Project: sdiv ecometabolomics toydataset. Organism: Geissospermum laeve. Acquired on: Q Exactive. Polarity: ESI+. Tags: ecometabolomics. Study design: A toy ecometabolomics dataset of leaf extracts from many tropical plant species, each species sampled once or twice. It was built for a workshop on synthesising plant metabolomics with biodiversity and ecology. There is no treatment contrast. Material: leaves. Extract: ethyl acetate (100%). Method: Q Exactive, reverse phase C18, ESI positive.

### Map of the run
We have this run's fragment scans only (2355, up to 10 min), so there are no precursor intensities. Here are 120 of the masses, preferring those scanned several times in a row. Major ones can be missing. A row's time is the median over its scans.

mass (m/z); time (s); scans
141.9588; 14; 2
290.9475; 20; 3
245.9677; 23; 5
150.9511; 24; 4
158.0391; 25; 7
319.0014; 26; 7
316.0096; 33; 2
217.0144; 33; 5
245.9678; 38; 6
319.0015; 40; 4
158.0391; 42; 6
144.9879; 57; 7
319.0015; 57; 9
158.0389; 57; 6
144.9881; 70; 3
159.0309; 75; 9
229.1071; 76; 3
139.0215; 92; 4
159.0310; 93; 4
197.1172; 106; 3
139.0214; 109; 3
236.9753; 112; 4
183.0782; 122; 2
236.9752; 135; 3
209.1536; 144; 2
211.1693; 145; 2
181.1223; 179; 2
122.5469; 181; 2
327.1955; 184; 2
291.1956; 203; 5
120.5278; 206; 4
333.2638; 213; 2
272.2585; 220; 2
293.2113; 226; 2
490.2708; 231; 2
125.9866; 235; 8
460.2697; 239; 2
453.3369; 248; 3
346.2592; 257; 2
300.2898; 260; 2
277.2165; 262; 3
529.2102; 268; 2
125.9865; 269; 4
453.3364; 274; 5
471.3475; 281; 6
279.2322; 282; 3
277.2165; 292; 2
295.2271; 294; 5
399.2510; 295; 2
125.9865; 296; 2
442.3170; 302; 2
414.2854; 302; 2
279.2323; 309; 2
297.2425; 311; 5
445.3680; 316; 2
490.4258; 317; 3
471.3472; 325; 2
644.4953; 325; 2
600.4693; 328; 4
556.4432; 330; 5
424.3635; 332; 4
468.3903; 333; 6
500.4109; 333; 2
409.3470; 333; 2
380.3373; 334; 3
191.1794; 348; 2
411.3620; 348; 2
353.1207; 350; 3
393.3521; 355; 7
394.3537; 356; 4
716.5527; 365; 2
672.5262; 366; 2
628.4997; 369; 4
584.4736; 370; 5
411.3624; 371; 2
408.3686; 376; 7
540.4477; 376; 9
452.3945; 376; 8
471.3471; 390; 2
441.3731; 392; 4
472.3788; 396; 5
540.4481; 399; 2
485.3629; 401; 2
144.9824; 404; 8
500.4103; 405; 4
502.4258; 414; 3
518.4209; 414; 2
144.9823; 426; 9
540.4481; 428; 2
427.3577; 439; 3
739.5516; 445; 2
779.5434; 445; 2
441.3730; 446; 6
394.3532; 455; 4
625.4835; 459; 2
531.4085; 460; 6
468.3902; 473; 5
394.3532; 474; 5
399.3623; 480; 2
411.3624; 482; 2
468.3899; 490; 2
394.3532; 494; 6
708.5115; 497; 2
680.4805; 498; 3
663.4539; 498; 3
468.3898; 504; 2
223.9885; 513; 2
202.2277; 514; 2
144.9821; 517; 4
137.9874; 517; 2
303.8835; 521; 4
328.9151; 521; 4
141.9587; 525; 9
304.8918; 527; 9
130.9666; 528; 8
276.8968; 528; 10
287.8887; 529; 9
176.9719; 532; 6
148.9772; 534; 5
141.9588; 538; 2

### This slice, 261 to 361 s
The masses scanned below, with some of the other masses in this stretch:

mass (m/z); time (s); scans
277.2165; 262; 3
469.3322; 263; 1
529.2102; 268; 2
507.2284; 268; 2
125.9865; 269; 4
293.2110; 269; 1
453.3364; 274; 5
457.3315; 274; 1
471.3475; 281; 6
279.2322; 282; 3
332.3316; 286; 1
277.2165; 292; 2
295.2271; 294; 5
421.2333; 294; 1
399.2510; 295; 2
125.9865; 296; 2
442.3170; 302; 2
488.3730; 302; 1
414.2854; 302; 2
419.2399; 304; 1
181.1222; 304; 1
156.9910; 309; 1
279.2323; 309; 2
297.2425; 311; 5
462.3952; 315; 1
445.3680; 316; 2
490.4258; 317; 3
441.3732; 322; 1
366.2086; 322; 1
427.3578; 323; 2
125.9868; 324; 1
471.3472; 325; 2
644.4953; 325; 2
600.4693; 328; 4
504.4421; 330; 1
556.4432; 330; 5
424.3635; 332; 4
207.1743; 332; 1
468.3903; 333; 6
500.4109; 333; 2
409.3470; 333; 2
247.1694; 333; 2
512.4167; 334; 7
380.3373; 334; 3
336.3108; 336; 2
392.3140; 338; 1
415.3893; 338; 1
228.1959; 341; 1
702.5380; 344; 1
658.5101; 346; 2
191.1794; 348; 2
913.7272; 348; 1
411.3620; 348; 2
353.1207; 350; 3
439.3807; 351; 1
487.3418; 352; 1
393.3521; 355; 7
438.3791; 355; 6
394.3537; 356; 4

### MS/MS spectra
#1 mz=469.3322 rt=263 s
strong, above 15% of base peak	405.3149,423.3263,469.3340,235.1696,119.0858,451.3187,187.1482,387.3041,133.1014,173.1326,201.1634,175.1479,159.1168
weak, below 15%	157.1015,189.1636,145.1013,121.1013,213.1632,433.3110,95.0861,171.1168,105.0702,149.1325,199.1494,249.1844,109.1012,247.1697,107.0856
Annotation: Ion formula C30H45O4+; adduct and structure open. (p = 1.00). Likely class: Prenol lipids.
Annotated peaks: 469.3340 C30H45O4+ (precursor) | 433.3110 C30H41O2+ (loss of 2 H2O) | 423.3263 C29H43O2+ (loss of CH2O2) | 405.3149 C29H41O+ (loss of CH2O2 + H2O) | 387.3041 C29H39+ | 249.1844 C16H25O2+ | 247.1697 C16H23O2+ | 235.1696 C15H23O2+ | 213.1632 C16H21+ | 201.1634 C15H21+ | 199.1494 C15H19+ | 189.1636 C14H21+ | 187.1482 C14H19+ | 175.1479 C13H19+ | 173.1326 C13H17+ | 171.1168 C13H15+ | 159.1168 C12H15+ | 157.1015 C12H13+ | 149.1325 C11H17+ | 145.1013 C11H13+ | 133.1014 C10H13+ | 121.1013 C9H13+ | 119.0858 C9H11+ | 109.1012 C8H13+ | 107.0856 C8H11+ | 105.0702 C8H9+ | 95.0861 C7H11+

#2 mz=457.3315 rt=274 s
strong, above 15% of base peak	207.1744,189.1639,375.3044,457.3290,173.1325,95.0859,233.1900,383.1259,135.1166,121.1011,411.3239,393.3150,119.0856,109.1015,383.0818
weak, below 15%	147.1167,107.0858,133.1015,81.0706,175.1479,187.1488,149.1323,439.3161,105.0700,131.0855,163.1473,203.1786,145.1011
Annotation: Ion formula C29H45O4+; adduct and structure open. (p = 1.00).
Annotated peaks: 457.3290 C29H45O4+ (precursor) | 393.3150 C28H41O+ (loss of CH2O2 + H2O) | 375.3044 C28H39+ | 233.1900 C16H25O+ | 207.1744 C14H23O+ | 203.1786 C15H23+ | 189.1639 C14H21+ | 187.1488 C14H19+ | 175.1479 C13H19+ | 173.1325 C13H17+ | 149.1323 C11H17+ | 147.1167 C11H15+ | 145.1011 C11H13+ | 135.1166 C10H15+ | 133.1015 C10H13+ | 131.0855 C10H11+ | 121.1011 C9H13+ | 119.0856 C9H11+ | 109.1015 C8H13+ | 107.0858 C8H11+ | 105.0700 C8H9+ | 95.0859 C7H11+ | 81.0706 C6H9+

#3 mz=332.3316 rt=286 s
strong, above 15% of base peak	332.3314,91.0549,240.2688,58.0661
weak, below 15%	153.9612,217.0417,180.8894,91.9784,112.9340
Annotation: Ion formula C23H42N+; adduct and structure open. (p = 1.00).
Annotated peaks: 332.3314 C23H42N+ (precursor) | 240.2688 C16H34N+ (loss of C7H8) | 91.0549 C7H7+ | 58.0661 C3H8N+

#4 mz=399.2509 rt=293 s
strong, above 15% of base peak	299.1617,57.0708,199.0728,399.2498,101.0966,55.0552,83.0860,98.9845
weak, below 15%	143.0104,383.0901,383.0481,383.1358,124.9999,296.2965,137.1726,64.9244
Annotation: Putatively Tri(butoxyethyl)phosphate (C18H39O7P, [M+H]+): CCCCOCCOP(=O)(OCCOCCCC)OCCOCCCC.
Annotated peaks: 399.2498 C18H40O7P+ (precursor) | 299.1617 C12H28O6P+ | 199.0728 C6H16O5P+ | 143.0104 C2H8O5P+ | 124.9999 C2H6O4P+ | 101.0966 C6H13O+ | 98.9845 H4O4P+ | 83.0860 C6H11+ | 57.0708 C4H9+ | 55.0552 C4H7+

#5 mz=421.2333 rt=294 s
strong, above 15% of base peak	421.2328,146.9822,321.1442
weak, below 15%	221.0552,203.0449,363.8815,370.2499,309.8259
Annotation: Comes out with scan 4, and together they fit one molecule, C18H39O7P, as [M+H]+ there and [M+Na]+ here. The ion is then C18H39NaO7P+.
Annotated peaks: 421.2328 C18H39NaO7P+ (precursor) | 321.1442 C12H27NaO6P+ | 221.0552 C6H15NaO5P+ | 203.0449 C6H13NaO4P+ | 146.9822 C2H5NaO4P+
Possible structures for C18H39O7P [M+Na]+ (probability): Tri(butoxyethyl)phosphate, CCCCOCCOP(=O)(OCCOCCCC)OCCOCCCC (0.17) | other (0.83)

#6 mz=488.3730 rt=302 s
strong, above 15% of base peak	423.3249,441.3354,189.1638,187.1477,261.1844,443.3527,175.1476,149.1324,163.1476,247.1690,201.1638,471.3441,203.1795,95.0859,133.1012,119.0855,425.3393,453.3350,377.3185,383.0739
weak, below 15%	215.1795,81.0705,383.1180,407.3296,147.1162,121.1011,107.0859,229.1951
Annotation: Ion formula C30H50NO4+; adduct and structure open. (p = 1.00).
Annotated peaks: 453.3350 C30H45O3+ (loss of H2O + NH3) | 443.3527 C29H47O3+ (loss of CH3NO) | 441.3354 C29H45O3+ (loss of CH5NO) | 423.3249 C29H43O2+ | 407.3296 C29H43O+ | 261.1844 C17H25O2+ | 247.1690 C16H23O2+ | 229.1951 C17H25+ | 215.1795 C16H23+ | 203.1795 C15H23+ | 201.1638 C15H21+ | 189.1638 C14H21+ | 187.1477 C14H19+ | 175.1476 C13H19+ | 163.1476 C12H19+ | 149.1324 C11H17+ | 147.1162 C11H15+ | 133.1012 C10H13+ | 121.1011 C9H13+ | 119.0855 C9H11+ | 107.0859 C8H11+ | 95.0859 C7H11+ | 81.0705 C6H9+

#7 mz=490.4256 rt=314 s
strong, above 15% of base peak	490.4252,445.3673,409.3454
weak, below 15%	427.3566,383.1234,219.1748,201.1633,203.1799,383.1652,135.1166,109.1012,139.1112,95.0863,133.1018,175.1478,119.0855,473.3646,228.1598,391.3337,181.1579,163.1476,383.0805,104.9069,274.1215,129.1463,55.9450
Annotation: Ion formula C31H56NO3+; adduct and structure open. (p = 0.91).
Annotated peaks: 490.4252 C31H56NO3+ (precursor) | 445.3673 C29H49O3+ (loss of C2H7N) | 427.3566 C29H47O2+ | 409.3454 C29H45O+ | 228.1598 C12H22NO3+ | 219.1748 C15H23O+ | 203.1799 C15H23+ | 201.1633 C15H21+ | 175.1478 C13H19+ | 163.1476 C12H19+ | 139.1112 C9H15O+ | 135.1166 C10H15+ | 133.1018 C10H13+ | 119.0855 C9H11+ | 109.1012 C8H13+ | 95.0863 C7H11+

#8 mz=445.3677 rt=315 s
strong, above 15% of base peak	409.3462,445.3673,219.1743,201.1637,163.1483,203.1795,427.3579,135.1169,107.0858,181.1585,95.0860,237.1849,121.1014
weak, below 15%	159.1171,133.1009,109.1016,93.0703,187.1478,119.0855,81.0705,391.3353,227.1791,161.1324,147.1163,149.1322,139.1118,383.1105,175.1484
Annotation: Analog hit: Panaxadiol | CC1(C)CCCC(C)(C2CCC3(C)C2C(O)CC2C4(C)CCC(O)C(C)(C)C4CCC23C)O1 | [M+H-H2O]+ | delta +1.9793 | +O -CH2. 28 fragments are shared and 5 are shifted. That gives C29H49O3+. The formula is firmer than the structure.
Annotated peaks: 445.3673 C29H49O3+ (precursor) | 427.3579 C29H47O2+ (loss of H2O) | 409.3462 C29H45O+ (loss of 2 H2O) | 237.1849 C15H25O2+ | 219.1743 C15H23O+ | 203.1795 C15H23+ | 201.1637 C15H21+ | 187.1478 C14H19+ | 175.1484 C13H19+ | 163.1483 C12H19+ | 161.1324 C12H17+ | 159.1171 C12H15+ | 149.1322 C11H17+ | 147.1163 C11H15+ | 139.1118 C9H15O+ | 135.1169 C10H15+ | 133.1009 C10H13+ | 121.1014 C9H13+ | 119.0855 C9H11+ | 109.1016 C8H13+ | 107.0858 C8H11+ | 95.0860 C7H11+ | 93.0703 C7H9+ | 81.0705 C6H9+

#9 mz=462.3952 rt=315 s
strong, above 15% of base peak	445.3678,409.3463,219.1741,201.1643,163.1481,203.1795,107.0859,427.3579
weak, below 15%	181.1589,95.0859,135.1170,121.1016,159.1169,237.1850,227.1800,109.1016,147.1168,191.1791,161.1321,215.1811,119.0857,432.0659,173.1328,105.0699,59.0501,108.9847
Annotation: Ion formula C29H52NO3+; adduct and structure open. (p = 0.99).
Annotated peaks: 445.3678 C29H49O3+ (loss of NH3) | 427.3579 C29H47O2+ (loss of H2O + NH3) | 409.3463 C29H45O+ (loss of 2 H2O + NH3) | 237.1850 C15H25O2+ | 227.1800 C17H23+ | 219.1741 C15H23O+ | 203.1795 C15H23+ | 201.1643 C15H21+ | 191.1791 C14H23+ | 181.1589 C12H21O+ | 163.1481 C12H19+ | 161.1321 C12H17+ | 159.1169 C12H15+ | 147.1168 C11H15+ | 135.1170 C10H15+ | 121.1016 C9H13+ | 119.0857 C9H11+ | 109.1016 C8H13+ | 107.0859 C8H11+ | 95.0859 C7H11+

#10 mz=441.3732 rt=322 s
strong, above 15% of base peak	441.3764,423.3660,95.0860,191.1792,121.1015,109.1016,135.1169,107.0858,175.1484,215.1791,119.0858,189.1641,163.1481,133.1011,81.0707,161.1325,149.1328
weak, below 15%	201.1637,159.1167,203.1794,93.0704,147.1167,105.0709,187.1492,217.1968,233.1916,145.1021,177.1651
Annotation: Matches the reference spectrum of 22-Hydoxy-2-hopen-1-one. Formula C30H48O2, ion [M+H]+, structure CC(C)(O)C1CCC2(C)C1CCC1(C)C2CCC2C3(C)C(=O)C=CC(C)(C)C3CCC21C. Could also be Soyaspongenol C (CC1(C)C=CC2(C)CCC3(C)C(=CCC4C5(C)CCC(O)C(C)(CO)C5CCC43C)C2C1).
Annotated peaks: 441.3764 C30H49O2+ (precursor) | 233.1916 C16H25O+ | 215.1791 C16H23+ | 203.1794 C15H23+ | 201.1637 C15H21+ | 191.1792 C14H23+ | 189.1641 C14H21+ | 187.1492 C14H19+ | 177.1651 C13H21+ | 175.1484 C13H19+ | 163.1481 C12H19+ | 161.1325 C12H17+ | 159.1167 C12H15+ | 149.1328 C11H17+ | 147.1167 C11H15+ | 145.1021 C11H13+ | 135.1169 C10H15+ | 133.1011 C10H13+ | 121.1015 C9H13+ | 119.0858 C9H11+ | 109.1016 C8H13+ | 107.0858 C8H11+ | 105.0709 C8H9+ | 95.0860 C7H11+ | 93.0704 C7H9+ | 81.0707 C6H9+

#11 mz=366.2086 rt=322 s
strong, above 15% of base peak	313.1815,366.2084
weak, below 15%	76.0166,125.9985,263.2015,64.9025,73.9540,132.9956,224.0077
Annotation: Tentative composition C18H33NNaO3S+. This ion alone may not settle the call. (p = 0.70).
Annotated peaks: 366.2084 C18H33NNaO3S+ (precursor) | 313.1815 C15H30NaO3S+ (loss of C3H3N) | 263.2015 C17H27O2+ | 125.9985 C3H5NNaOS+ | 76.0166 C3H3NNa+

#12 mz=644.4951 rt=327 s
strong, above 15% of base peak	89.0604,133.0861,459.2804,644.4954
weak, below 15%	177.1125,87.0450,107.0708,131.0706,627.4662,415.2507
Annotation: Ion C32H70NO11+, likely [M+NH4]+ of C32H66O11; structure open. (p = 0.90).
Annotated peaks: 644.4954 C32H70NO11+ (precursor) | 459.2804 C20H43O11+ | 177.1125 C8H17O4+ | 133.0861 C6H13O3+ | 89.0604 C4H9O2+ | 87.0450 C4H7O2+
Possible structures for C32H66O11 [M+NH4]+ (probability): CCCCCCCCCCCCOCCOCCOCCOCCOCCOCCOCCOCCOCCOCCO (0.37) | CC(C)CC(C)CC(CC(C)C)OCCOCCOCCOCCOCCOCCOCCOCCOCCOCCO (0.06) | CCCCCCCCCCC(C)OCCOCCOCCOCCOCCOCCOCCOCCOCCOCCO (in silico) (0.04) | other (0.53)

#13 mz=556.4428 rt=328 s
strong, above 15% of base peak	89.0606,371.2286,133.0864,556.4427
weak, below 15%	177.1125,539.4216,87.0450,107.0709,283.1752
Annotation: Ion C28H62NO9+, likely [M+NH4]+ of C28H58O9; structure open. (p = 0.98).
Annotated peaks: 556.4427 C28H62NO9+ (precursor) | 371.2286 C16H35O9+ | 177.1125 C8H17O4+ | 133.0864 C6H13O3+ | 89.0606 C4H9O2+ | 87.0450 C4H7O2+
Possible structures for C28H58O9 [M+NH4]+ (probability): Octaethylene glycol monododecyl ether, CCCCCCCCCCCCOCCOCCOCCOCCOCCOCCOCCOCCO (0.54) | other (0.46)

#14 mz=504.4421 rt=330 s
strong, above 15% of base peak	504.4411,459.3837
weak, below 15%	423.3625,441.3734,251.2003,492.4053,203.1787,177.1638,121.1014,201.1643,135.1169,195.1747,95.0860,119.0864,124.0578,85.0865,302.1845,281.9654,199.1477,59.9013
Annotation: Ion formula C32H58NO3+; adduct and structure open. (p = 0.97).
Annotated peaks: 504.4411 C32H58NO3+ (precursor) | 459.3837 C30H51O3+ (loss of C2H7N) | 441.3734 C30H49O2+ | 423.3625 C30H47O+ | 251.2003 C16H27O2+ | 203.1787 C15H23+ | 201.1643 C15H21+ | 177.1638 C13H21+ | 135.1169 C10H15+ | 121.1014 C9H13+

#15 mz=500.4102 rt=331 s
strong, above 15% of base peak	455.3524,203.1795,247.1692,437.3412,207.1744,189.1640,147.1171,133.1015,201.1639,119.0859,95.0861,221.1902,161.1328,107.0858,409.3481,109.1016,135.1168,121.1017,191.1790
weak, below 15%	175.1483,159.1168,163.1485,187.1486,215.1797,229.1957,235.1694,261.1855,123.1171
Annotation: Ion formula C32H54NO3+; adduct and structure open. (p = 0.99).
Annotated peaks: 455.3524 C30H47O3+ (loss of C2H7N) | 437.3412 C30H45O2+ | 409.3481 C29H45O+ (loss of C3H9NO2) | 261.1855 C17H25O2+ | 247.1692 C16H23O2+ | 235.1694 C15H23O2+ | 229.1957 C17H25+ | 221.1902 C15H25O+ | 215.1797 C16H23+ | 207.1744 C14H23O+ | 203.1795 C15H23+ | 201.1639 C15H21+ | 191.1790 C14H23+ | 189.1640 C14H21+ | 187.1486 C14H19+ | 175.1483 C13H19+ | 163.1485 C12H19+ | 161.1328 C12H17+ | 159.1168 C12H15+ | 147.1171 C11H15+ | 135.1168 C10H15+ | 133.1015 C10H13+ | 123.1171 C9H15+ | 121.1017 C9H13+ | 119.0859 C9H11+ | 109.1016 C8H13+ | 107.0858 C8H11+ | 95.0861 C7H11+

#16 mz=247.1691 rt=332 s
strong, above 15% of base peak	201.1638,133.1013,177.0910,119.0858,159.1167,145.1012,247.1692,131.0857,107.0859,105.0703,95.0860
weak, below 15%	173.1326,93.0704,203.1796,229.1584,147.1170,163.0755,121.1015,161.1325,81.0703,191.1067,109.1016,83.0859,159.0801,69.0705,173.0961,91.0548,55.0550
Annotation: Ion formula C16H23O2+; adduct and structure open. (p = 1.00).
Annotated peaks: 247.1692 C16H23O2+ (precursor) | 229.1584 C16H21O+ (loss of H2O) | 203.1796 C15H23+ (loss of CO2) | 201.1638 C15H21+ (loss of CH2O2) | 191.1067 C12H15O2+ (loss of C4H8) | 177.0910 C11H13O2+ (loss of C5H10) | 173.1326 C13H17+ (loss of C3H6O2) | 173.0961 C12H13O+ (loss of C4H10O) | 163.0755 C10H11O2+ (loss of C6H12) | 161.1325 C12H17+ (loss of C4H6O2) | 159.1167 C12H15+ (loss of C4H8O2) | 159.0801 C11H11O+ (loss of C5H12O) | 147.1170 C11H15+ | 145.1012 C11H13+ | 133.1013 C10H13+ | 131.0857 C10H11+ | 121.1015 C9H13+ | 119.0858 C9H11+ | 109.1016 C8H13+ | 107.0859 C8H11+ | 105.0703 C8H9+ | 95.0860 C7H11+ | 93.0704 C7H9+ | 91.0548 C7H7+ | 83.0859 C6H11+ | 81.0703 C6H9+ | 69.0705 C5H9+ | 55.0550 C4H7+

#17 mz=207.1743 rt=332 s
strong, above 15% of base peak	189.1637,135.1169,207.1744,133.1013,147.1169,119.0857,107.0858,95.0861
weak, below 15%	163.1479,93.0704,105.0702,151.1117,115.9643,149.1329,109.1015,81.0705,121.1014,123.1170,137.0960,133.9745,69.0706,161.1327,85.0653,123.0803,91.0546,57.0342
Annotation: Level 3: related to the [M+H-2H2O]+ ion of 12-Hydroxy lauric acid, O=C(O)CCCCCCCCCCCO, with +C2H2 (+26.0157 Da). 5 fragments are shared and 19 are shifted. Ion formula C14H23O+. Probably C2H2 more (two carbons and a double bond); the site is not known. The formula is firmer than the structure.
Annotated peaks: 207.1744 C14H23O+ (precursor) | 189.1637 C14H21+ (loss of H2O) | 163.1479 C12H19+ (loss of C2H4O) | 161.1327 C12H17+ (loss of C2H6O) | 151.1117 C10H15O+ (loss of C4H8) | 149.1329 C11H17+ (loss of C3H6O) | 147.1169 C11H15+ (loss of C3H8O) | 137.0960 C9H13O+ (loss of C5H10) | 135.1169 C10H15+ (loss of C4H8O) | 133.1013 C10H13+ (loss of C4H10O) | 123.1170 C9H15+ (loss of C5H8O) | 123.0803 C8H11O+ (loss of C6H12) | 121.1014 C9H13+ (loss of C5H10O) | 119.0857 C9H11+ (loss of C5H12O) | 109.1015 C8H13+ (loss of C6H10O) | 107.0858 C8H11+ | 105.0702 C8H9+ | 95.0861 C7H11+ | 93.0704 C7H9+ | 91.0546 C7H7+ | 85.0653 C5H9O+ | 81.0705 C6H9+ | 69.0706 C5H9+ | 57.0342 C3H5O+

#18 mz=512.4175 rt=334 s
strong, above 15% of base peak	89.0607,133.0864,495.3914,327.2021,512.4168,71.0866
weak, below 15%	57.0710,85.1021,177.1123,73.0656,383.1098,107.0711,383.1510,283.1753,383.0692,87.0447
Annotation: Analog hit: Polidocanol | CCCCCCCCCCCCOCCOCCOCCOCCOCCOCCOCCOCCOCCO | [M+NH4]+ | delta -88.0524 | -C4H8O2. (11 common, 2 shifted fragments) That gives C26H54O8 ([M+NH4]+). The link is tentative.
Annotated peaks: 512.4168 C26H58NO8+ (precursor) | 495.3914 C26H55O8+ (loss of NH3) | 327.2021 C14H31O8+ | 283.1753 C12H27O7+ | 177.1123 C8H17O4+ | 133.0864 C6H13O3+ | 107.0711 C4H11O3+ | 89.0607 C4H9O2+ | 87.0447 C4H7O2+ | 85.1021 C6H13+ | 73.0656 C4H9O+ | 71.0866 C5H11+

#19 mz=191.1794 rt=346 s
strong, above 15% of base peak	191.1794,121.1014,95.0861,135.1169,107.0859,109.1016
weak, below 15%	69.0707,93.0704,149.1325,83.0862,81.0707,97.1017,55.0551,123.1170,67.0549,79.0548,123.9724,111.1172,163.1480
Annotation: Ion formula C14H23+; adduct and structure open. (p = 1.00).
Annotated peaks: 191.1794 C14H23+ (precursor) | 149.1325 C11H17+ (loss of C3H6) | 135.1169 C10H15+ (loss of C4H8) | 123.1170 C9H15+ (loss of C5H8) | 121.1014 C9H13+ (loss of C5H10) | 109.1016 C8H13+ (loss of C6H10) | 107.0859 C8H11+ (loss of C6H12) | 97.1017 C7H13+ (loss of C7H10) | 95.0861 C7H11+ (loss of C7H12) | 93.0704 C7H9+ (loss of C7H14) | 83.0862 C6H11+ | 81.0707 C6H9+ | 79.0548 C6H7+ | 69.0707 C5H9+ | 67.0549 C5H7+ | 55.0551 C4H7+

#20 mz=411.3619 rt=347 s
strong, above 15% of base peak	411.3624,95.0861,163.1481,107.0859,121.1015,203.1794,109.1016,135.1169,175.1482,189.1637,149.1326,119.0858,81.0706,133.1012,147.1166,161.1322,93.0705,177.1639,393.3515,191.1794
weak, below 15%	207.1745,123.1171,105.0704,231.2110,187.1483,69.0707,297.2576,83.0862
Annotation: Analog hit: Katonic acid methyl ester | COC(=O)C1(C)CCC2(C)CCC3(C)C(=CCC4C5(C)CCC(O)C(C)(C)C5CCC43C)C2C1 | [M+H-H2O]+ | delta -42.0106 | -C2H2O. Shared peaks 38, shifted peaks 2. Ion formula C29H47O+.
Annotated peaks: 411.3624 C29H47O+ (precursor) | 393.3515 C29H45+ (loss of H2O) | 231.2110 C17H27+ | 207.1745 C14H23O+ | 203.1794 C15H23+ | 191.1794 C14H23+ | 189.1637 C14H21+ | 187.1483 C14H19+ | 177.1639 C13H21+ | 175.1482 C13H19+ | 163.1481 C12H19+ | 161.1322 C12H17+ | 149.1326 C11H17+ | 147.1166 C11H15+ | 135.1169 C10H15+ | 133.1012 C10H13+ | 123.1171 C9H15+ | 121.1015 C9H13+ | 119.0858 C9H11+ | 109.1016 C8H13+ | 107.0859 C8H11+ | 105.0704 C8H9+ | 95.0861 C7H11+ | 93.0705 C7H9+ | 83.0862 C6H11+ | 81.0706 C6H9+ | 69.0707 C5H9+

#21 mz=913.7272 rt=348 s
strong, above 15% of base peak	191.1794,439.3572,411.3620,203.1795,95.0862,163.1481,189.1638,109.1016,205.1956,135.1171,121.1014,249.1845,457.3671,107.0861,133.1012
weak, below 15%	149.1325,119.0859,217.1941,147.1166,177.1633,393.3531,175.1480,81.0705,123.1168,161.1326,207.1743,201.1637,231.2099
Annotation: Ion formula C60H97O6+; adduct and structure open. (p = 0.96).
Annotated peaks: 457.3671 C30H49O3+ | 439.3572 C30H47O2+ | 411.3620 C29H47O+ | 393.3531 C29H45+ | 249.1845 C16H25O2+ | 231.2099 C17H27+ | 207.1743 C14H23O+ | 205.1956 C15H25+ | 203.1795 C15H23+ | 201.1637 C15H21+ | 191.1794 C14H23+ | 189.1638 C14H21+ | 177.1633 C13H21+ | 175.1480 C13H19+ | 163.1481 C12H19+ | 161.1326 C12H17+ | 149.1325 C11H17+ | 147.1166 C11H15+ | 135.1171 C10H15+ | 133.1012 C10H13+ | 123.1168 C9H15+ | 121.1014 C9H13+ | 119.0859 C9H11+ | 109.1016 C8H13+ | 107.0861 C8H11+ | 95.0862 C7H11+ | 81.0705 C6H9+

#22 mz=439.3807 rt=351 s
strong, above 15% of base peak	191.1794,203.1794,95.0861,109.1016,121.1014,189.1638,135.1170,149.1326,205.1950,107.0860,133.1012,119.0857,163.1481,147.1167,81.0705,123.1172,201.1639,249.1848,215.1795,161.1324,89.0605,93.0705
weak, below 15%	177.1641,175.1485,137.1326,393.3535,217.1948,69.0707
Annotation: Formula candidates: C27H51O4+ 0.52. Top candidate: [M+H]+ of C27H50O4. If C27H51O4+: fragment formulas: 217.1948 C16H25+, 215.1795 C16H23+, 205.1950 C15H25+, 203.1794 C15H23+, 201.1639 C15H21+, 191.1794 C14H23+, 189.1638 C14H21+, 177.1641 C13H21+, 175.1485 C13H19+, 163.1481 C12H19+, 161.1324 C12H17+, 149.1326 C11H17+, 147.1167 C11H15+, 137.1326 C10H17+, 135.1170 C10H15+, 133.1012 C10H13+, 123.1172 C9H15+, 121.1014 C9H13+, 119.0857 C9H11+, 109.1016 C8H13+, 107.0860 C8H11+, 95.0861 C7H11+, 93.0705 C7H9+, 81.0705 C6H9+, 69.0707 C5H9+. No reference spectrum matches. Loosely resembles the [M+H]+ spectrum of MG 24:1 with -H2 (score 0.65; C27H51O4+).

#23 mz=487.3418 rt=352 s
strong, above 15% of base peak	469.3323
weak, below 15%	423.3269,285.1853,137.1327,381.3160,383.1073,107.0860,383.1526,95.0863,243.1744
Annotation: Ion formula C30H47O5+; adduct and structure open. (p = 1.00).
Annotated peaks: 469.3323 C30H45O4+ (loss of H2O) | 423.3269 C29H43O2+ (loss of CH2O2 + H2O) | 381.3160 C27H41O+ | 285.1853 C19H25O2+ | 137.1327 C10H17+

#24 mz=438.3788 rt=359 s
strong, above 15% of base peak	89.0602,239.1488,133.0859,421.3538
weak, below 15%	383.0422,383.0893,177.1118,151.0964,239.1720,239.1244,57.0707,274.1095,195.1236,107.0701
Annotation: Ion C23H52NO6+, likely [M+NH4]+ of C23H48O6; structure open. (p = 0.95).
Annotated peaks: 421.3538 C23H49O6+ (loss of NH3) | 239.1488 C10H23O6+

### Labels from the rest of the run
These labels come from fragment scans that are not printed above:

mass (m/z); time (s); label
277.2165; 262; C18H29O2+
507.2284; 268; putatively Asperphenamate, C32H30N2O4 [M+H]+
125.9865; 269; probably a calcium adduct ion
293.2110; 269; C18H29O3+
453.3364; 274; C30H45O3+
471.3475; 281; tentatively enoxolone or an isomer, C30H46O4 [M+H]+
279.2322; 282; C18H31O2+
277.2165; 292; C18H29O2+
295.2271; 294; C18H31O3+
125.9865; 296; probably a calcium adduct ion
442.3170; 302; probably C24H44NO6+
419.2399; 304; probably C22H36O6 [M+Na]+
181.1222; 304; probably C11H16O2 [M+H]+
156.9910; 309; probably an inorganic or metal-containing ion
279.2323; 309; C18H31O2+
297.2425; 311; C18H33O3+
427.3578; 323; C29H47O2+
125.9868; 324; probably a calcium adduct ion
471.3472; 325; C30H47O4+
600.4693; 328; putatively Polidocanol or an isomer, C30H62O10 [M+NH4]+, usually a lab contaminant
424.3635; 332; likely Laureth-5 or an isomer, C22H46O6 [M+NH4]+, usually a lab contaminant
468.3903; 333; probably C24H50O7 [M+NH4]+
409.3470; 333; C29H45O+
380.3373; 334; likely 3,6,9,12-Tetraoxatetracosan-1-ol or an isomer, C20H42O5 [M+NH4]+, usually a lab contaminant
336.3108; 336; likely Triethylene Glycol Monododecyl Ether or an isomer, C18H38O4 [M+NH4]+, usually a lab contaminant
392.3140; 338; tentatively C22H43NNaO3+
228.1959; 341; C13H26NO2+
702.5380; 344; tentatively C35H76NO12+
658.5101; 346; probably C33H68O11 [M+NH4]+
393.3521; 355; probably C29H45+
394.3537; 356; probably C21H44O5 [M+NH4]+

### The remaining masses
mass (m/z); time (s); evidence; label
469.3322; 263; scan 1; C30H45O4+
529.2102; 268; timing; probably [M+Na]+ of the molecule that gives 507.2284 (putatively Asperphenamate)
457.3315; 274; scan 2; C29H45O4+
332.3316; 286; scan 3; C23H42N+
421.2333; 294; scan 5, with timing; probably [M+Na]+ of the molecule that gives 399.2510 (putatively Tri(butoxyethyl)phosphate), usually a lab contaminant
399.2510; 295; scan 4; putatively Tri(butoxyethyl)phosphate, C18H39O7P [M+H]+, usually a lab contaminant
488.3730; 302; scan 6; C30H50NO4+
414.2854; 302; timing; probably [M+NH4]+ of the molecule that gives 419.2399 (C22H36O6)
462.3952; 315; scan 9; C29H52NO3+
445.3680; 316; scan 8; C29H49O3+
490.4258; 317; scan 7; C31H56NO3+
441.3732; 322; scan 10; putatively 22-Hydoxy-2-hopen-1-one or an isomer, C30H48O2 [M+H]+
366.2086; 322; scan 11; tentatively C18H33NNaO3S+
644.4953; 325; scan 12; probably C32H66O11 [M+NH4]+
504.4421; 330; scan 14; C32H58NO3+
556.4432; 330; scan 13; probably C28H58O9 [M+NH4]+
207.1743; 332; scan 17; C14H23O+
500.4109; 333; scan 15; C32H54NO3+
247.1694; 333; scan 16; C16H23O2+
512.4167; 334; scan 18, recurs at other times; probably C26H54O8 [M+NH4]+ (perhaps background, or a peak's tail)
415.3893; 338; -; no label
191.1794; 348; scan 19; C14H23+
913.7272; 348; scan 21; C60H97O6+
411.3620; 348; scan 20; C29H47O+
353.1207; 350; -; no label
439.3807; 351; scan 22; no label
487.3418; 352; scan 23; C30H47O5+
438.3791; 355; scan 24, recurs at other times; probably C23H48O6 [M+NH4]+ (perhaps background, or a peak's tail)

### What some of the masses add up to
- At 268 s, 2 masses probably come from one molecule, putatively Asperphenamate (C32H30N2O4): 507.2284 [M+H]+ and 529.2102 [M+Na]+.
- At 295 s, 2 masses probably come from one molecule, putatively Tri(butoxyethyl)phosphate (C18H39O7P), usually a lab contaminant: 399.2510 [M+H]+ and 421.2333 [M+Na]+.
- At 304 s, 2 masses probably come from one molecule, C22H36O6: 419.2399 [M+Na]+ and 414.2854 [M+NH4]+.